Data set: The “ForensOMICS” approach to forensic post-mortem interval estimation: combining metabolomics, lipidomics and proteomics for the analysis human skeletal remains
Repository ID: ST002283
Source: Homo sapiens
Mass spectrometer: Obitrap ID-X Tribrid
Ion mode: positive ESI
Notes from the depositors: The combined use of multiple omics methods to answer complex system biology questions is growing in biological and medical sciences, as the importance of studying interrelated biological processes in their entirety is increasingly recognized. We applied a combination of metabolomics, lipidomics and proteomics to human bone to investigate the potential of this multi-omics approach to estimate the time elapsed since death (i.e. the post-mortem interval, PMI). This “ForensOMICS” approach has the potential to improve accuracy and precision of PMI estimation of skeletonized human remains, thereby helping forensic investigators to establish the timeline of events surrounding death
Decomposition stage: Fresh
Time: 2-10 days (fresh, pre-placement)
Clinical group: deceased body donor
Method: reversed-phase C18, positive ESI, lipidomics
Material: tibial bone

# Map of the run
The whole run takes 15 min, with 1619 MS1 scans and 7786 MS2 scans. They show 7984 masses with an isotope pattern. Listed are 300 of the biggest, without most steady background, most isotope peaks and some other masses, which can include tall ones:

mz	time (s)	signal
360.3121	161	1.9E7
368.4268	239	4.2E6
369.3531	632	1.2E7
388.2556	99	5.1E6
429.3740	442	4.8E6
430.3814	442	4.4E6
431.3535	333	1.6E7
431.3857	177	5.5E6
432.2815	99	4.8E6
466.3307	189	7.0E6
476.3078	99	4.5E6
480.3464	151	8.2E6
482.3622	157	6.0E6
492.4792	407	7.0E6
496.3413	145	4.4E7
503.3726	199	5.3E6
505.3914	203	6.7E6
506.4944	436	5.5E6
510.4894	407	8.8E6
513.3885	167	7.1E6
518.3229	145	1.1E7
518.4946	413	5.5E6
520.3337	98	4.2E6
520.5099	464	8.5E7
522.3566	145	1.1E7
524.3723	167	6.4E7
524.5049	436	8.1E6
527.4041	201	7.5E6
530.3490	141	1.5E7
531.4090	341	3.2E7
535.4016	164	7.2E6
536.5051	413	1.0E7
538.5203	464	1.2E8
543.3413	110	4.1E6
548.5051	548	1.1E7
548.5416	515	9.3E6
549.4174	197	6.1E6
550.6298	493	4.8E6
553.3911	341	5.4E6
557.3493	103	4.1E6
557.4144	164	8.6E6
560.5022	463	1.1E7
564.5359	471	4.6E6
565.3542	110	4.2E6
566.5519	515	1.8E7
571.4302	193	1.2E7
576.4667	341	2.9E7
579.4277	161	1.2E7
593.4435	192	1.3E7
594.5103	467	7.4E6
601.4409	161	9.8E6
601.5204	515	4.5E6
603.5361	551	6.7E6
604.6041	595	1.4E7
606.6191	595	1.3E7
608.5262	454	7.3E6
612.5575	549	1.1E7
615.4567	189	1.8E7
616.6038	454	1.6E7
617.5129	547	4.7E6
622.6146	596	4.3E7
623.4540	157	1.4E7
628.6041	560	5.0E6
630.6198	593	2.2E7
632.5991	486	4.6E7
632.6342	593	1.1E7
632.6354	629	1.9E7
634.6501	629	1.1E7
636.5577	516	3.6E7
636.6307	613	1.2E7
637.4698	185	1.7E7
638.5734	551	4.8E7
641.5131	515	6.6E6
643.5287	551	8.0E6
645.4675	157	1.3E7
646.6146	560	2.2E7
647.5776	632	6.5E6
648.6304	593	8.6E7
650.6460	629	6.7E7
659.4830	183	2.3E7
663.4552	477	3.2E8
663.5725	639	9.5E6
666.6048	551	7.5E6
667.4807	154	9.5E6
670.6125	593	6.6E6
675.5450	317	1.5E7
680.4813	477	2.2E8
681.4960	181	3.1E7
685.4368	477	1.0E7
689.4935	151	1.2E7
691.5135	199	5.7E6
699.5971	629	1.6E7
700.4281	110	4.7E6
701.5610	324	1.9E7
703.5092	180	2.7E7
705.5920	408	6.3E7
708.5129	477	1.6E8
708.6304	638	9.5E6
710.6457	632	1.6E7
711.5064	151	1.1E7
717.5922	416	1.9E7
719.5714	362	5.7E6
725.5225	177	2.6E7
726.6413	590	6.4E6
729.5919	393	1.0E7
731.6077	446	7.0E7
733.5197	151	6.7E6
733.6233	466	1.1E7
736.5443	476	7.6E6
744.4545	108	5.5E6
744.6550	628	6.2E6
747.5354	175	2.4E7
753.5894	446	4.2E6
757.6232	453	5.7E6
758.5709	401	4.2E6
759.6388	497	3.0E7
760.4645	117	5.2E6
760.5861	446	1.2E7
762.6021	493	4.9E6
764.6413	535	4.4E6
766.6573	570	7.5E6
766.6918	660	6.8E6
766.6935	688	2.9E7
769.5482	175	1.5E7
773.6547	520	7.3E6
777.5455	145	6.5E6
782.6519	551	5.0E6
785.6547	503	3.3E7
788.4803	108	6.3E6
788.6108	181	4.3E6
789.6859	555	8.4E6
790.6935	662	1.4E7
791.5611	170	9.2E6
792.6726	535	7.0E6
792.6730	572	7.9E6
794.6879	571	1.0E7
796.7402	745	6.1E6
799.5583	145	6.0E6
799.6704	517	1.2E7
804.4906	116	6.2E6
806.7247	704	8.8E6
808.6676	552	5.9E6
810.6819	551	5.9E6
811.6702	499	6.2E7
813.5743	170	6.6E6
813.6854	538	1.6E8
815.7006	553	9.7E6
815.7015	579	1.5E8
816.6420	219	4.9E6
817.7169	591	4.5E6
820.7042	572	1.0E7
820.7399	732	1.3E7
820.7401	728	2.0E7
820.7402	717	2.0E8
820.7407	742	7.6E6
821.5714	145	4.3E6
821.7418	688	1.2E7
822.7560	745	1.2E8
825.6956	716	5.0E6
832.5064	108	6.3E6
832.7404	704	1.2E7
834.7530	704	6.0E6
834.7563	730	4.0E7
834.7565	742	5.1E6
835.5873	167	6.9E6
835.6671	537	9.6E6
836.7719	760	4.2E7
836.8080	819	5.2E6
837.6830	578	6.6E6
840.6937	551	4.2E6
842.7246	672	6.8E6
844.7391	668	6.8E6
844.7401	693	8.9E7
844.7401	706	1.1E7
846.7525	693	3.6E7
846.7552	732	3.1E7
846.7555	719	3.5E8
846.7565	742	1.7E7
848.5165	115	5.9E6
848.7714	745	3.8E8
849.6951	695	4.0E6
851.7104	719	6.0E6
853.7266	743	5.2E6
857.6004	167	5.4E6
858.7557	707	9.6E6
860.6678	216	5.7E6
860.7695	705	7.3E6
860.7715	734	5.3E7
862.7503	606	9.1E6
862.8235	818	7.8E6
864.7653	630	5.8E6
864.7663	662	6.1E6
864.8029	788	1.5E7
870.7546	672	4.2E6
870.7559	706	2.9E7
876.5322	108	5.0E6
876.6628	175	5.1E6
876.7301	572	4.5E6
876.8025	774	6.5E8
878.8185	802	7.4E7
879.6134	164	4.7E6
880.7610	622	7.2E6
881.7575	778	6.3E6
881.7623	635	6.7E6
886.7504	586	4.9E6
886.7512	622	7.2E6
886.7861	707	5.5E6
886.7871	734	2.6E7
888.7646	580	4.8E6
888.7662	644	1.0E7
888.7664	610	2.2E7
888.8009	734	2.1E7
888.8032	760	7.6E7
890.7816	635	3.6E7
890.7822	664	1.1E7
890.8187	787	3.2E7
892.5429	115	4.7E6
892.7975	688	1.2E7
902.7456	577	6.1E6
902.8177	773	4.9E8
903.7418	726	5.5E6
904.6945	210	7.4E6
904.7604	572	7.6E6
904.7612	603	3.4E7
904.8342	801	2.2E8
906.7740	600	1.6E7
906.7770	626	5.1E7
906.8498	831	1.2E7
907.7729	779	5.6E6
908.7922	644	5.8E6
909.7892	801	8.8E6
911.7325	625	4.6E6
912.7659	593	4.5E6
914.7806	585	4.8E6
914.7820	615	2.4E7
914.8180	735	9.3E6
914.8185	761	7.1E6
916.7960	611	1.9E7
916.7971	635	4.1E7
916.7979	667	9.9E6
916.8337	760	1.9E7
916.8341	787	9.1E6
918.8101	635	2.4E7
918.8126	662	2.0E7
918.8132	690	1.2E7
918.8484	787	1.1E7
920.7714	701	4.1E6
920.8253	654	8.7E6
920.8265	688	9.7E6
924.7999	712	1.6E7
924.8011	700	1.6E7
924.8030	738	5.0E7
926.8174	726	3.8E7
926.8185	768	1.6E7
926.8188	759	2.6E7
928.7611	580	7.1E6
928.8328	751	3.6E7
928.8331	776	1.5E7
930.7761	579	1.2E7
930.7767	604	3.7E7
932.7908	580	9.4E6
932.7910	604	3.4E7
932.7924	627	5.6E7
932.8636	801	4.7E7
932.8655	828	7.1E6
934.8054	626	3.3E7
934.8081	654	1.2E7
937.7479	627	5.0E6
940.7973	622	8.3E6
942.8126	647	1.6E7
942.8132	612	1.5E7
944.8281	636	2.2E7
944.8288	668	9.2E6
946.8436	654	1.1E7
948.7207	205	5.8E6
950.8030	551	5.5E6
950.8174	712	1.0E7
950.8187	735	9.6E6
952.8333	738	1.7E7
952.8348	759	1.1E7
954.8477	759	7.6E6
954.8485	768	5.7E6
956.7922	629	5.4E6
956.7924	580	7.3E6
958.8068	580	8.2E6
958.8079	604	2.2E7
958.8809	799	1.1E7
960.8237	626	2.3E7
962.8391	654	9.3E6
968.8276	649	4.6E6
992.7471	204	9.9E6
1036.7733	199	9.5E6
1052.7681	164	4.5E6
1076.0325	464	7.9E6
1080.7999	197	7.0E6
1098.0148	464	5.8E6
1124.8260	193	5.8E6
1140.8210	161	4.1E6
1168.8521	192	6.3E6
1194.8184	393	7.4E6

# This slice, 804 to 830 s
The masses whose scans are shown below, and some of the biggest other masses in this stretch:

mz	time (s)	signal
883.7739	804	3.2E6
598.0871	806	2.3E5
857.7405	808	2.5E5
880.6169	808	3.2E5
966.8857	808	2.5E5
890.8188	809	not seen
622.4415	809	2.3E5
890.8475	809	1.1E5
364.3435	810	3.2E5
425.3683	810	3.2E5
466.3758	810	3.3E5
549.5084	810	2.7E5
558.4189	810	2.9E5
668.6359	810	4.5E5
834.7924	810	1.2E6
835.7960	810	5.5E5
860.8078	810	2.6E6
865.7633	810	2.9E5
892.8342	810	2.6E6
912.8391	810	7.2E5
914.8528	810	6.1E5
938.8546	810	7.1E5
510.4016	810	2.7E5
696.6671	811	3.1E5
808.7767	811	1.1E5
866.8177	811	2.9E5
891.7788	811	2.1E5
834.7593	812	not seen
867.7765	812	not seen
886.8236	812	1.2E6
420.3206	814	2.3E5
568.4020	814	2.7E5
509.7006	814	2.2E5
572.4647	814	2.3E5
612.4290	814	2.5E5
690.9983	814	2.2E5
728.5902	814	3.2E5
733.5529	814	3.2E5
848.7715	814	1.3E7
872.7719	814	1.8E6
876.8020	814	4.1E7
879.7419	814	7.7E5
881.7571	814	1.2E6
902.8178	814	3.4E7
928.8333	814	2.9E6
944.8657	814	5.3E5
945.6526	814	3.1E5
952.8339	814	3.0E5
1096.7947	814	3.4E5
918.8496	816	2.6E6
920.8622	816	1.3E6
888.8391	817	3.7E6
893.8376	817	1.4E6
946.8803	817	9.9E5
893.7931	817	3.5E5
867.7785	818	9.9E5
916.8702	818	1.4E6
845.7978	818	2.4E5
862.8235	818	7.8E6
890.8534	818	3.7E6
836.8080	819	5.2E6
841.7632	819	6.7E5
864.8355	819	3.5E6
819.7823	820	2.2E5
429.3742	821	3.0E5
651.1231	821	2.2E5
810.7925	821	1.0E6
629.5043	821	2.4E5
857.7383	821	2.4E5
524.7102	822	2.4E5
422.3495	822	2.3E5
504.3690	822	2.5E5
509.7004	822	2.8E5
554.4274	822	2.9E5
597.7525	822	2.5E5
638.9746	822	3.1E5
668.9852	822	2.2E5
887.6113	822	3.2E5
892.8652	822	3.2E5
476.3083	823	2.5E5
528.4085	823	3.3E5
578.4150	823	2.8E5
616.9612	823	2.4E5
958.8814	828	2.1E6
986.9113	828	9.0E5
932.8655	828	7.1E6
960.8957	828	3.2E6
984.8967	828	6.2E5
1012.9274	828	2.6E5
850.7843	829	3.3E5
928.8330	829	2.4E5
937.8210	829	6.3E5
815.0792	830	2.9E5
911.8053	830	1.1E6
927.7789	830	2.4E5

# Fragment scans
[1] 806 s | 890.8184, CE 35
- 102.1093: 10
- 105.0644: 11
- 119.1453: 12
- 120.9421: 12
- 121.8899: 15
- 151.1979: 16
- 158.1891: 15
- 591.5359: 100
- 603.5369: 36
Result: [M+NH4]+ of TG 53:2, C56H104O6 (rule-based lipid annotation).
Assigned peaks: 603.5369 C39H71O4+; 591.5359 C38H71O4+

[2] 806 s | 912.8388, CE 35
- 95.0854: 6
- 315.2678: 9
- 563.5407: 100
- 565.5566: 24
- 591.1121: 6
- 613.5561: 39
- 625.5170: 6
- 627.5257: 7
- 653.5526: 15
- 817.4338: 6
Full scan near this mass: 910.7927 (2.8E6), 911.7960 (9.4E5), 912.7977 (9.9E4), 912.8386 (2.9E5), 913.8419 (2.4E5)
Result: Likely formula C59H106O5 ([M+NH4]+, ion C59H110NO5+). (p = 0.93). Likely class: Glycerolipids.
Assigned peaks: 613.5561 C41H73O3+; 565.5566 C37H73O3+; 563.5407 C37H71O3+; 315.2678 C22H35O+; 95.0854 C7H11+

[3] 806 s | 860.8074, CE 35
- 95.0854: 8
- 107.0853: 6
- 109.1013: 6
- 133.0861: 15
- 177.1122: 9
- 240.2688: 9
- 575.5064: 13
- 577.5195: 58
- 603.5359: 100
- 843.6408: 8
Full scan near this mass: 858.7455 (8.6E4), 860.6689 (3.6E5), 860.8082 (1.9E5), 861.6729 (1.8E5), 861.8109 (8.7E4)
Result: Likely formula C55H102O5 ([M+NH4]+, ion C55H106NO5+). (p = 0.95).
Assigned peaks: 603.5359 C39H71O4+; 577.5195 C37H69O4+; 240.2688 C16H34N+; 109.1013 C8H13+; 107.0853 C8H11+; 95.0854 C7H11+

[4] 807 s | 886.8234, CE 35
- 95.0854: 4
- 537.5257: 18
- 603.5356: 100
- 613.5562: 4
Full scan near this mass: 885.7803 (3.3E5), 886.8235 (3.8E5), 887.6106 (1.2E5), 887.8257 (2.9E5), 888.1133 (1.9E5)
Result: Tentative composition C57H108NO5+.
Assigned peaks: 613.5562 C41H73O3+; 603.5356 C39H71O4+; 537.5257 C35H69O3+; 95.0854 C7H11+

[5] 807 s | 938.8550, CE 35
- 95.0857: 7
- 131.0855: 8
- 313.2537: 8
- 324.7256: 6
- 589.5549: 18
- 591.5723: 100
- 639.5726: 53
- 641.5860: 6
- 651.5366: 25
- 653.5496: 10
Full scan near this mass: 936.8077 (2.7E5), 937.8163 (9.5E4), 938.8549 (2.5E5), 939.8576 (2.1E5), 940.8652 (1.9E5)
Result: Tentative composition C61H112NO5+.
Assigned peaks: 653.5496 C43H73O4+; 641.5860 C43H77O3+; 639.5726 C43H75O3+; 591.5723 C39H75O3+; 589.5549 C39H73O3+; 313.2537 C22H33O+; 131.0855 C10H11+; 95.0857 C7H11+

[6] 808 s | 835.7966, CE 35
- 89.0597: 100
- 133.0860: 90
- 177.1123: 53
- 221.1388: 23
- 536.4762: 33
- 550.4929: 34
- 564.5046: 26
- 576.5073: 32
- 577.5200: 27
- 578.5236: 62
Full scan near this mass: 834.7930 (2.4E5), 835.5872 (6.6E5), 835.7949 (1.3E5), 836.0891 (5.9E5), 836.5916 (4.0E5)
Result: Tentative composition C53H104NO5+. The spectrum may be mixed.

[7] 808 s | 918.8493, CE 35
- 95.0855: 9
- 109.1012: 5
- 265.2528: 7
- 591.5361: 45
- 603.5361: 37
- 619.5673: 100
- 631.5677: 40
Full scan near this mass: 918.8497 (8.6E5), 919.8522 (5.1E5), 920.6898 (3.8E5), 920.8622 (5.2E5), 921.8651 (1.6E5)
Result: Level 3: TG 55:2 | C58H108O6 | [M+NH4]+.
Assigned peaks: 631.5677 C41H75O4+; 619.5673 C40H75O4+; 603.5361 C39H71O4+; 591.5361 C38H71O4+; 265.2528 C18H33O+; 109.1012 C8H13+; 95.0855 C7H11+

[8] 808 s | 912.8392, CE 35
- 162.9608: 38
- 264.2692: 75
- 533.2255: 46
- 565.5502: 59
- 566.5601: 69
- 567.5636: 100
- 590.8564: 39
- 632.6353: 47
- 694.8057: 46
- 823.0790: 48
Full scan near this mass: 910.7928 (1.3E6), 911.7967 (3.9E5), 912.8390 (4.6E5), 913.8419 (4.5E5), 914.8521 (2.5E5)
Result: The ion is C59H110NO5+. This scan alone may not settle the call.

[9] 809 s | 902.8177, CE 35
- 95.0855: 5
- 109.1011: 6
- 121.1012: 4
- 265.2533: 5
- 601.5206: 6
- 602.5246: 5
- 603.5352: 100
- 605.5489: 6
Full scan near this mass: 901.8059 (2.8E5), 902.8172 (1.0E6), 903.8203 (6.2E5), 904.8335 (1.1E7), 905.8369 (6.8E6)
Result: Level 3: TG 54:3 | C57H104O6 | [M+NH4]+. Only the total of carbons and double bonds is known.
Assigned peaks: 605.5489 C39H73O4+; 603.5352 C39H71O4+; 601.5206 C39H69O4+; 265.2533 C18H33O+; 121.1012 C9H13+; 109.1011 C8H13+; 95.0855 C7H11+

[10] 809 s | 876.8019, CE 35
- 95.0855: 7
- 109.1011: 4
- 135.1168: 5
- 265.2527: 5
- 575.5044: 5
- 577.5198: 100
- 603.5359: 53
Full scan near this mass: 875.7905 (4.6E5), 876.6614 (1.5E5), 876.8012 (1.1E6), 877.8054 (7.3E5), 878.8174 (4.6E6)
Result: [M+NH4]+ of TG 52:2, C55H102O6 (rule-based lipid annotation). Sum composition; the individual chains are not resolved.
Assigned peaks: 603.5359 C39H71O4+; 577.5198 C37H69O4+; 575.5044 C37H67O4+; 265.2527 C18H33O+; 135.1168 C10H15+; 109.1011 C8H13+; 95.0855 C7H11+

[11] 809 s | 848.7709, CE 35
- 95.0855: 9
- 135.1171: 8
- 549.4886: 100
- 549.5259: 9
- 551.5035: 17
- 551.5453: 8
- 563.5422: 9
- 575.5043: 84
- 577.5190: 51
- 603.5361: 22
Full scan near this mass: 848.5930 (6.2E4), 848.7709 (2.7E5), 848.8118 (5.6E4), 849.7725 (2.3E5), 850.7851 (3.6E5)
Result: triacylglycerol; TG 50:2; C53H98O6; [M+NH4]+.
Assigned peaks: 603.5361 C39H71O4+; 577.5190 C37H69O4+; 575.5043 C37H67O4+; 563.5422 C37H71O3+; 551.5035 C35H67O4+; 549.5259 C36H69O3+; 549.4886 C35H65O4+; 135.1171 C10H15+; 95.0855 C7H11+

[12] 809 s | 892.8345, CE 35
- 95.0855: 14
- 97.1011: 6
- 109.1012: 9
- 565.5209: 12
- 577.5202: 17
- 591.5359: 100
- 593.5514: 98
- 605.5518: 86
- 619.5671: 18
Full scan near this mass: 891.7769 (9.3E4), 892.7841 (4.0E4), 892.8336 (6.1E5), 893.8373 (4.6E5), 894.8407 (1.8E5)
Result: triacylglycerol; TG 53:1; C56H106O6; [M+NH4]+.
Assigned peaks: 619.5671 C40H75O4+; 605.5518 C39H73O4+; 593.5514 C38H73O4+; 591.5359 C38H71O4+; 577.5202 C37H69O4+; 565.5209 C36H69O4+; 109.1012 C8H13+; 97.1011 C7H13+; 95.0855 C7H11+

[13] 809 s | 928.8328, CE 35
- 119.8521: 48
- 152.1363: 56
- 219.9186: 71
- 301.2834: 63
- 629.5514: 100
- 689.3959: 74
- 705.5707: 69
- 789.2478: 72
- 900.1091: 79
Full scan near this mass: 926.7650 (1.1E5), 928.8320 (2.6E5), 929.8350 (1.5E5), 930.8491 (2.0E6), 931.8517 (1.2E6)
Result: Tentative composition C59H110NO6+.

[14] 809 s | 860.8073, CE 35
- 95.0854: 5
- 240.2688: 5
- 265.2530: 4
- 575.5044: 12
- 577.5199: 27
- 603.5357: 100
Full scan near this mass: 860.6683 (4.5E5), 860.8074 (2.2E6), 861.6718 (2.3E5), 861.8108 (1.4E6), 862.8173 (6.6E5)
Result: Likely formula C55H102O5 ([M+NH4]+, ion C55H106NO5+). (p = 0.98). Likely class: Glycerolipids.
Assigned peaks: 603.5357 C39H71O4+; 577.5199 C37H69O4+; 575.5044 C37H67O4+; 265.2530 C18H33O+; 240.2688 C16H34N+; 95.0854 C7H11+

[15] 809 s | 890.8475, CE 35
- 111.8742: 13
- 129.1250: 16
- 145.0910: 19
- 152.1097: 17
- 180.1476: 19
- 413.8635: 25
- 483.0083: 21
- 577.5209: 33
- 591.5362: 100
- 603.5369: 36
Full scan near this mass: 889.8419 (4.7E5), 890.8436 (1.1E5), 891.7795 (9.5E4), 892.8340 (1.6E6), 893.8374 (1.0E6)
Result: Tentative composition C57H110NO5+.

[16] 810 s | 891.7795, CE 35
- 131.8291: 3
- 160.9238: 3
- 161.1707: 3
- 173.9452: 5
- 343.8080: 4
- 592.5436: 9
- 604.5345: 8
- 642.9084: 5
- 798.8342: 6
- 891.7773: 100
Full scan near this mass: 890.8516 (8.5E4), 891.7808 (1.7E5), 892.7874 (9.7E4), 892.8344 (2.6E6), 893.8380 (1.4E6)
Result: Tentative composition C57H104NaO5+. This ion alone may not settle the call.

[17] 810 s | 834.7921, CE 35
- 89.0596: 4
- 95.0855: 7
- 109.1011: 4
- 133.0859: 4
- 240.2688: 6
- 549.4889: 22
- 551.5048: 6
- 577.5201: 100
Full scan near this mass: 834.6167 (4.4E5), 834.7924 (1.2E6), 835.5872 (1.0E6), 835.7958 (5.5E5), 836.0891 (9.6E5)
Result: Tentative composition C53H104NO5+.
Assigned peaks: 577.5201 C37H69O4+; 551.5048 C35H67O4+; 549.4889 C35H65O4+; 240.2688 C16H34N+; 109.1011 C8H13+; 95.0855 C7H11+

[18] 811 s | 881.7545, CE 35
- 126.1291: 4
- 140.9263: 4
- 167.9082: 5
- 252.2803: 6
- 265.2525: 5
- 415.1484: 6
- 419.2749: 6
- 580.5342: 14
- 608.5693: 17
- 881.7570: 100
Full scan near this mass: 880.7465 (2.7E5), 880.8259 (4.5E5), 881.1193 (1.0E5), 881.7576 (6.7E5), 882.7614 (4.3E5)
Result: The ion is C55H102NaO6+. This scan alone may not settle the call.

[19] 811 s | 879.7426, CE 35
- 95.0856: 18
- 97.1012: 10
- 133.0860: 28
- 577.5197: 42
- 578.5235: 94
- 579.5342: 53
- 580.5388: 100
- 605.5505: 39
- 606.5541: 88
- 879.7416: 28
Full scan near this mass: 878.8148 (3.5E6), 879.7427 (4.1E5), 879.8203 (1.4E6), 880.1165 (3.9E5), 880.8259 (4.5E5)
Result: The ion is C55H100NaO6+. (p = 0.98) Likely class: Glycerolipids. This ion alone may not settle the call. The spectrum may be mixed.
Assigned peaks: 879.7416 C55H100NaO6+ precursor; 577.5197 C37H69O4+; 97.1012 C7H13+; 95.0856 C7H11+

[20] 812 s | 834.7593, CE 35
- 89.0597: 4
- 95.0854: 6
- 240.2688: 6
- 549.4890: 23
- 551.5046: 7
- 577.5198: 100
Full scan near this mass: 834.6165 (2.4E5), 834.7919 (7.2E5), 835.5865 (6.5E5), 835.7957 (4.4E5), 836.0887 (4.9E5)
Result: Likely formula C52H96O6 ([M+NH4]+, ion C52H100NO6+). (p = 0.92).
Assigned peaks: 577.5198 C37H69O4+; 551.5046 C35H67O4+; 549.4890 C35H65O4+; 240.2688 C16H34N+; 95.0854 C7H11+

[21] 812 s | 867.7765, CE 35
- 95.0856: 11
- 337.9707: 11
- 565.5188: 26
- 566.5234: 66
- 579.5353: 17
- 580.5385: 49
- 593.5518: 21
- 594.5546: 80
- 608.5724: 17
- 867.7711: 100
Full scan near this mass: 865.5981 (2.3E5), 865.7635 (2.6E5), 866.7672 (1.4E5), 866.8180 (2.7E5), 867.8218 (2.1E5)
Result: By mass alone: 95.0856 C7H11+. No formula scored well. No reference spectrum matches.

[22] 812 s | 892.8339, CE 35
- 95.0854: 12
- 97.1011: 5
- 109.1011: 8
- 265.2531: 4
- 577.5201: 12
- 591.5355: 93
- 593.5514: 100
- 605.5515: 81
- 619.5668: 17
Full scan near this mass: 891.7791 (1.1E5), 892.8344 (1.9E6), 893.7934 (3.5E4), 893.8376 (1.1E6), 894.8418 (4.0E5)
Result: Lipid: TG 53:1 (C56H106O6, [M+NH4]+). Only the total of carbons and double bonds is known.
Assigned peaks: 619.5668 C40H75O4+; 605.5515 C39H73O4+; 593.5514 C38H73O4+; 591.5355 C38H71O4+; 577.5201 C37H69O4+; 265.2531 C18H33O+; 109.1011 C8H13+; 97.1011 C7H13+; 95.0854 C7H11+

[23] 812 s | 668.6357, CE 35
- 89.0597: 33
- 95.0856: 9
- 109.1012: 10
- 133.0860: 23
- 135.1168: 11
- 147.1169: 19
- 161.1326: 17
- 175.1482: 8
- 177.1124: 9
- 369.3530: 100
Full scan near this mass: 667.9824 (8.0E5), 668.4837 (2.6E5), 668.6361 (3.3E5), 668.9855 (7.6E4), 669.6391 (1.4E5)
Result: C45H78O2, [M+NH4]+: CE 18:1 or an isomer (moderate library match).
Assigned peaks: 369.3530 C27H45+; 175.1482 C13H19+; 161.1326 C12H17+; 147.1169 C11H15+; 135.1168 C10H15+; 109.1012 C8H13+; 95.0856 C7H11+

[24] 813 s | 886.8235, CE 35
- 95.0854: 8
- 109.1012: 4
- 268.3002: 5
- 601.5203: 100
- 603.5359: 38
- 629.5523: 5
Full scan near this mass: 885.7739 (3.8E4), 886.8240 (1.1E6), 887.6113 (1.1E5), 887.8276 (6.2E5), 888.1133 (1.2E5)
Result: Likely formula C57H104O5 ([M+NH4]+, ion C57H108NO5+). (p = 0.95). Likely class: Glycerolipids.
Assigned peaks: 629.5523 C41H73O4+; 603.5359 C39H71O4+; 601.5203 C39H69O4+; 268.3002 C18H38N+; 109.1012 C8H13+; 95.0854 C7H11+

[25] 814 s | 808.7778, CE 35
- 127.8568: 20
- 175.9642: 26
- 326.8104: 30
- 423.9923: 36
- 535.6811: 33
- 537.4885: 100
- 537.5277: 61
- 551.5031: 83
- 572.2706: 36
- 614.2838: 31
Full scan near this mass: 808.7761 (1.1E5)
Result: Tentative composition C51H102NO5+. This scan alone may not settle the call.

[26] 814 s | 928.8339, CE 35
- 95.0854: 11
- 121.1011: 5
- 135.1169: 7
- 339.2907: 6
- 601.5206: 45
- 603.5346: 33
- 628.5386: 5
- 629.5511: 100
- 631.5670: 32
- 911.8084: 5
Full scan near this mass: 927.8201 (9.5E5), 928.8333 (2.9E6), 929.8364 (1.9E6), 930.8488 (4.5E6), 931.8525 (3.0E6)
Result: triacylglycerol; TG 56:4; C59H106O6; [M+NH4]+. Only the total of carbons and double bonds is known.
Assigned peaks: 911.8084 C59H107O6+ (loss of NH3); 631.5670 C41H75O4+; 629.5511 C41H73O4+; 603.5346 C39H71O4+; 601.5206 C39H69O4+; 339.2907 C21H39O3+; 135.1169 C10H15+; 121.1011 C9H13+; 95.0854 C7H11+

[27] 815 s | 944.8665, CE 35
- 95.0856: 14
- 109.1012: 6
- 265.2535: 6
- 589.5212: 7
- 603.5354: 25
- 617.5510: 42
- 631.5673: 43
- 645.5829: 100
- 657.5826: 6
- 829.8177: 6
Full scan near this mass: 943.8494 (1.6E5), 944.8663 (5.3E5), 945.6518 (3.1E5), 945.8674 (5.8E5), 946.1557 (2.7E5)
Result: [M+NH4]+ of TG 57:3, C60H110O6 (rule-based lipid annotation).
Assigned peaks: 829.8177 C59H105O+; 657.5826 C43H77O4+; 645.5829 C42H77O4+; 631.5673 C41H75O4+; 617.5510 C40H73O4+; 603.5354 C39H71O4+; 589.5212 C38H69O4+; 265.2535 C18H33O+; 109.1012 C8H13+; 95.0856 C7H11+

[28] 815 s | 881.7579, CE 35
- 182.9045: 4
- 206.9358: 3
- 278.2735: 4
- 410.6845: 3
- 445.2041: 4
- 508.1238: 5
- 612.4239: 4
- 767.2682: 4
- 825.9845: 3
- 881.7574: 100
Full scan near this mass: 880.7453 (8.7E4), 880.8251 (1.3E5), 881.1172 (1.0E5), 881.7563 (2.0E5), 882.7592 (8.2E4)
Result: The ion is C55H102NaO6+. This scan alone may not settle the call.

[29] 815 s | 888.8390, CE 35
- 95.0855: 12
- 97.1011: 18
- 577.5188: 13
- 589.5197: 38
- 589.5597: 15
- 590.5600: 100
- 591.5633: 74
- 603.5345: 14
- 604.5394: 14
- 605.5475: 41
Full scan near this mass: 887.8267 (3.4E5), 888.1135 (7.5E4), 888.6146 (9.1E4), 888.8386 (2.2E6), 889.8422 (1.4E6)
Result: Tentative composition C57H110NO5+.

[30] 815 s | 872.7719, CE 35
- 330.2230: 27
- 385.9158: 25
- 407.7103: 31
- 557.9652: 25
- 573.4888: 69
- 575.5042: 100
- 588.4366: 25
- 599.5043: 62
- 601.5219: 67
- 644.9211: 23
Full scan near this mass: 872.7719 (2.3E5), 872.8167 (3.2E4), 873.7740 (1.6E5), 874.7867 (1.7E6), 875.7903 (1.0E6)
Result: The ion is C55H102NO6+. (p = 1.00). Likely class: Glycerolipids.
Assigned peaks: 599.5043 C39H67O4+; 588.4366 C36H60O6+•; 575.5042 C37H67O4+; 573.4888 C37H65O4+; 330.2230 C24H28N+

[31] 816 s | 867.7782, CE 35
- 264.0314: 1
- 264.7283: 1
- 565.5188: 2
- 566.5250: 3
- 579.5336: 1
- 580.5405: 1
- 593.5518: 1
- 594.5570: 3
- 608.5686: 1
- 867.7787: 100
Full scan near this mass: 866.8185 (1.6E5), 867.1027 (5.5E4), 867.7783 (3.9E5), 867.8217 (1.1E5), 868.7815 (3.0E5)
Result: Tentative composition C55H104NaO5+.
Assigned peaks: 867.7787 C55H104NaO5+ precursor; 593.5518 C38H73O4+

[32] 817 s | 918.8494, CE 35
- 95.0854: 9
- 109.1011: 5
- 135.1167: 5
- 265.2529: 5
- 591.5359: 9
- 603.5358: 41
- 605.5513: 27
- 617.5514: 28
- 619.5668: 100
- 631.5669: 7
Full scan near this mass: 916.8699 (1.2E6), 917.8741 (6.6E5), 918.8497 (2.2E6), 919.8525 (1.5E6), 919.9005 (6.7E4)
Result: Lipid: TG 55:2 (C58H108O6, [M+NH4]+).
Assigned peaks: 631.5669 C41H75O4+; 619.5668 C40H75O4+; 617.5514 C40H73O4+; 605.5513 C39H73O4+; 603.5358 C39H71O4+; 591.5359 C38H71O4+; 265.2529 C18H33O+; 135.1167 C10H15+; 109.1011 C8H13+; 95.0854 C7H11+

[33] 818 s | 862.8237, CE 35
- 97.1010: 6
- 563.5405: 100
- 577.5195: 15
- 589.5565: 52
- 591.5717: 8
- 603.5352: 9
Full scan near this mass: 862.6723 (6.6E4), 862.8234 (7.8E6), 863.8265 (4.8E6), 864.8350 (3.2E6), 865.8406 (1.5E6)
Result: Comes out with scan 31, and the two masses fit one molecule, C55H104O5, as [M+Na]+ there and [M+NH4]+ here. That would make the ion C55H108NO5+.
Assigned peaks: 591.5717 C39H75O3+; 589.5565 C39H73O3+; 577.5195 C37H69O4+; 563.5405 C37H71O3+; 97.1010 C7H13+

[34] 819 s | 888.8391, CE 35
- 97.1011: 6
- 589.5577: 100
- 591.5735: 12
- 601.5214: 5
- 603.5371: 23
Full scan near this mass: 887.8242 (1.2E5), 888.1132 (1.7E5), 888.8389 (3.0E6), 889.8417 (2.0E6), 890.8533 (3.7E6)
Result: Likely formula C57H106O5 ([M+NH4]+, ion C57H110NO5+). (p = 0.97). Likely class: Glycerolipids.
Assigned peaks: 603.5371 C39H71O4+; 591.5735 C39H75O3+; 589.5577 C39H73O3+; 97.1011 C7H13+

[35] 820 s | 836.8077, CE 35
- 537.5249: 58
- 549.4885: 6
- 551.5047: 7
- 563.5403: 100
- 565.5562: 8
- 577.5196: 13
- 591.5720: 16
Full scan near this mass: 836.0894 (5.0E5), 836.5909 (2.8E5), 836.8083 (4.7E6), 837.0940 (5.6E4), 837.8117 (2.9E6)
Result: Tentative composition C53H106NO5+.
Assigned peaks: 591.5720 C39H75O3+; 565.5562 C37H73O3+; 563.5403 C37H71O3+; 551.5047 C35H67O4+; 537.5249 C35H69O3+

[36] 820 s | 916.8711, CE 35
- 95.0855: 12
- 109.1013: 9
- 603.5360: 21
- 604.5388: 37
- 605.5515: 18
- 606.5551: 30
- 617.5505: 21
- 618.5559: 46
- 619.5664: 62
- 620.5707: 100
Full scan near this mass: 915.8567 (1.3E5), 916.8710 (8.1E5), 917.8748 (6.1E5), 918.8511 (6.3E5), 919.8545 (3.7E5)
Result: Tentative composition C59H114NO5+. This scan alone may not settle the call.

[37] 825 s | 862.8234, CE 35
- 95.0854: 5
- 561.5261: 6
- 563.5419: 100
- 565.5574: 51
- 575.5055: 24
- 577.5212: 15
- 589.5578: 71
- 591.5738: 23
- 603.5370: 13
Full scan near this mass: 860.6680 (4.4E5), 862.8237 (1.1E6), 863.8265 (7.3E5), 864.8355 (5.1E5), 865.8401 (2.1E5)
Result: Comes out with scan 31, and together they fit one molecule, C55H104O5, as [M+Na]+ there and [M+NH4]+ here. That would make the ion C55H108NO5+.
Assigned peaks: 589.5578 C39H73O3+; 577.5212 C37H69O4+; 565.5574 C37H73O3+; 563.5419 C37H71O3+; 561.5261 C37H69O3+; 95.0854 C7H11+

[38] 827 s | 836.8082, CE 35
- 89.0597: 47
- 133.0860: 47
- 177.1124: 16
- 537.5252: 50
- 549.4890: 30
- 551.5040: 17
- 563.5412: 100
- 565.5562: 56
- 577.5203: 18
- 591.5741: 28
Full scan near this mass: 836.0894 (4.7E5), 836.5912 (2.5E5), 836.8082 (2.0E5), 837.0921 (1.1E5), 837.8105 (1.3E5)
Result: Tentative composition C53H106NO5+.
Assigned peaks: 565.5562 C37H73O3+; 563.5412 C37H71O3+; 551.5040 C35H67O4+; 537.5252 C35H69O3+

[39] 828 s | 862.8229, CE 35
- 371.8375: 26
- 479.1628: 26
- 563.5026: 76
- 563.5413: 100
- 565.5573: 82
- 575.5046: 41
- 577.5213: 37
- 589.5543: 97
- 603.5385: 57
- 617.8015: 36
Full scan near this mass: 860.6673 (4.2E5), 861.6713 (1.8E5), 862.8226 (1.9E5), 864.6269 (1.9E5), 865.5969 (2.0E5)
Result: This mass peaks at the same time as that of scan 31, and together they fit one molecule, C55H104O5, as [M+Na]+ there and [M+NH4]+ here. So this ion is probably C55H108NO5+.
Assigned peaks: 589.5543 C39H73O3+; 577.5213 C37H69O4+; 565.5573 C37H73O3+; 563.5413 C37H71O3+; 563.5026 C36H67O4+

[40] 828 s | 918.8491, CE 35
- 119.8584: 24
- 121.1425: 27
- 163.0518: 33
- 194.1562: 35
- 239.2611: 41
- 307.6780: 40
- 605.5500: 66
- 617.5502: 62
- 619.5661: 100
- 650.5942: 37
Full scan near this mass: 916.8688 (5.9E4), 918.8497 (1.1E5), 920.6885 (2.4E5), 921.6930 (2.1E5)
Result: The ion is C58H112NO6+. (p = 0.99). Likely class: Glycerolipids.
Assigned peaks: 619.5661 C40H75O4+; 617.5502 C40H73O4+; 605.5500 C39H73O4+

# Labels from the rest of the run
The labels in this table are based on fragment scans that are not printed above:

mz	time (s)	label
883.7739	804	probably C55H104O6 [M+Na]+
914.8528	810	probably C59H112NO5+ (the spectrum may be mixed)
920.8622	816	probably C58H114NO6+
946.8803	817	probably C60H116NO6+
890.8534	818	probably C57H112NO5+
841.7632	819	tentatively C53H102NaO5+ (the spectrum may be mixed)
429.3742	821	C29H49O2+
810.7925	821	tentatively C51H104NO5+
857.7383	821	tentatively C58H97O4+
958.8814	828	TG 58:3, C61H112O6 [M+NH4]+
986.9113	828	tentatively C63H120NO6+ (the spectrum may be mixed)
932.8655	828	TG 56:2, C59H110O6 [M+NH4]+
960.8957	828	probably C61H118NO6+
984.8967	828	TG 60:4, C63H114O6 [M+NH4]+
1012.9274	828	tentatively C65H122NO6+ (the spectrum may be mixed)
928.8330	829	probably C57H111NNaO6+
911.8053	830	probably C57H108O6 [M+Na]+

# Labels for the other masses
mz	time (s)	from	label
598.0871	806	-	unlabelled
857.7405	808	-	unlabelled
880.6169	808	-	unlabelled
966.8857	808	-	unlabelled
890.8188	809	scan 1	TG 53:2, C56H104O6 [M+NH4]+ (not in the survey scan, so doubtful)
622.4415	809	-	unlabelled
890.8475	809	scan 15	perhaps an isotope peak of C57H110NO5+
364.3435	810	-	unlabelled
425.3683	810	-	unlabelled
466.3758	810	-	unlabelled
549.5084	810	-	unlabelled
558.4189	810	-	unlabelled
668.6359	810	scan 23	tentatively CE 18:1 or an isomer, C45H78O2 [M+NH4]+
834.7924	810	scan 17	tentatively C53H104NO5+
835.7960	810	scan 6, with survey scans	probably an isotope peak of 834.7924
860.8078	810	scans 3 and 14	probably C55H102O5 [M+NH4]+
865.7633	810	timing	probably [M+Na]+ of the molecule that gives 860.8078 (C55H102O5)
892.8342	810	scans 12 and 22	TG 53:1, C56H106O6 [M+NH4]+
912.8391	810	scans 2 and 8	probably C59H106O5 [M+NH4]+
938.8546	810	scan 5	tentatively C61H112NO5+
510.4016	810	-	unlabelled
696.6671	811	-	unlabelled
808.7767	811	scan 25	tentatively C51H102NO5+
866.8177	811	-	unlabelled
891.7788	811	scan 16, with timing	probably [M+Na]+ of the molecule that gives 886.8236 (C57H104O5)
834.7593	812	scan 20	probably C52H96O6 [M+NH4]+ (not in the survey scan, so doubtful)
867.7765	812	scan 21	unlabelled
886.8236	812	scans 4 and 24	probably C57H104O5 [M+NH4]+
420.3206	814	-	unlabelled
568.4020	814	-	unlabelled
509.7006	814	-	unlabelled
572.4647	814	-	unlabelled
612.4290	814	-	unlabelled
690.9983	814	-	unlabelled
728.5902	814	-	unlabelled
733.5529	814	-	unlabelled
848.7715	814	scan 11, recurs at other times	TG 50:2, C53H98O6 [M+NH4]+ (perhaps background, or a peak's tail)
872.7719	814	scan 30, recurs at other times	C55H102NO6+ (perhaps background, or a peak's tail)
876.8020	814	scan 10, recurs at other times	TG 52:2, C55H102O6 [M+NH4]+ (perhaps background, or a peak's tail)
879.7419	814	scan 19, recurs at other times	probably C55H100NaO6+ (the spectrum may be mixed) (perhaps background, or a peak's tail)
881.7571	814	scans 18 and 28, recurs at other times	probably C55H102NaO6+ (perhaps background, or a peak's tail)
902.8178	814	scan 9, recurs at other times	TG 54:3, C57H104O6 [M+NH4]+ (perhaps background, or a peak's tail)
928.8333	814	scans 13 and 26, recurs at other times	TG 56:4, C59H106O6 [M+NH4]+ (perhaps background, or a peak's tail)
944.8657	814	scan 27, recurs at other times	TG 57:3, C60H110O6 [M+NH4]+ (perhaps background, or a peak's tail)
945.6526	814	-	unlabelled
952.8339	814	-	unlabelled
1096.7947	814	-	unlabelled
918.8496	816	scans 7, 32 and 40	TG 55:2, C58H108O6 [M+NH4]+
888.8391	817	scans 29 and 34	probably C57H106O5 [M+NH4]+
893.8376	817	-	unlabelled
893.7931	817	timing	probably [M+Na]+ of the molecule that gives 888.8391 (C57H106O5)
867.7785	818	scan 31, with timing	probably [M+Na]+ of the molecule that gives 862.8235 (tentatively C55H104O5)
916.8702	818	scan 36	tentatively C59H114NO5+
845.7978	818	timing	probably [M+H]+ of the molecule that gives 862.8235 (tentatively C55H104O5)
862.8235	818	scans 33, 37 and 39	tentatively C55H108NO5+, which with 845.7978 and 867.7785 fits [M+NH4]+ of C55H104O5
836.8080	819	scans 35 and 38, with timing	probably [M+NH4]+ of the molecule that gives 841.7632 (tentatively C53H102O5)
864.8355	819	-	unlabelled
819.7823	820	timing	probably [M+H]+ of the molecule that gives 841.7632 (tentatively C53H102O5)
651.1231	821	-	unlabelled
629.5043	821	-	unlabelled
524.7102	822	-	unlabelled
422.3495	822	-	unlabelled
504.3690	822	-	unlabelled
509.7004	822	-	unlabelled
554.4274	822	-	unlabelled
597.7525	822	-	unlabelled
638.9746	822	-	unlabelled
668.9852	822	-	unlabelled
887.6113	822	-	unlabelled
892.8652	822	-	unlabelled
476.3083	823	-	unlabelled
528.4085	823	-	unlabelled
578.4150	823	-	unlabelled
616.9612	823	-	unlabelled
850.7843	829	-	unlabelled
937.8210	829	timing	probably [M+Na]+ of the molecule that gives 932.8655 (TG 56:2)
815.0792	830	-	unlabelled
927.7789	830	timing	probably [M+K]+ of the molecule that gives 911.8053 (C57H108O6)

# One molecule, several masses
- At 810 s, 2 masses probably come from one molecule, C55H102O5: 860.8078 [M+NH4]+ and 865.7633 [M+Na]+.
- At 812 s, 2 masses probably come from one molecule, C57H104O5: 886.8236 [M+NH4]+ and 891.7788 [M+Na]+.
- At 817 s, 2 masses probably come from one molecule, C57H106O5: 888.8391 [M+NH4]+ and 893.7931 [M+Na]+.
- At 818 s, 3 masses probably come from one molecule, C55H104O5: 862.8235 [M+NH4]+, 845.7978 [M+H]+ and 867.7785 [M+Na]+.
- At 819 s, 3 masses probably come from one molecule, C53H102O5: 841.7632 [M+Na]+, 819.7823 [M+H]+ and 836.8080 [M+NH4]+.
- At 828 s, 2 masses probably come from one molecule, TG 56:2 (C59H110O6): 932.8655 [M+NH4]+ and 937.8210 [M+Na]+.
- At 830 s, 2 masses probably come from one molecule, C57H108O6: 911.8053 [M+Na]+ and 927.7789 [M+K]+.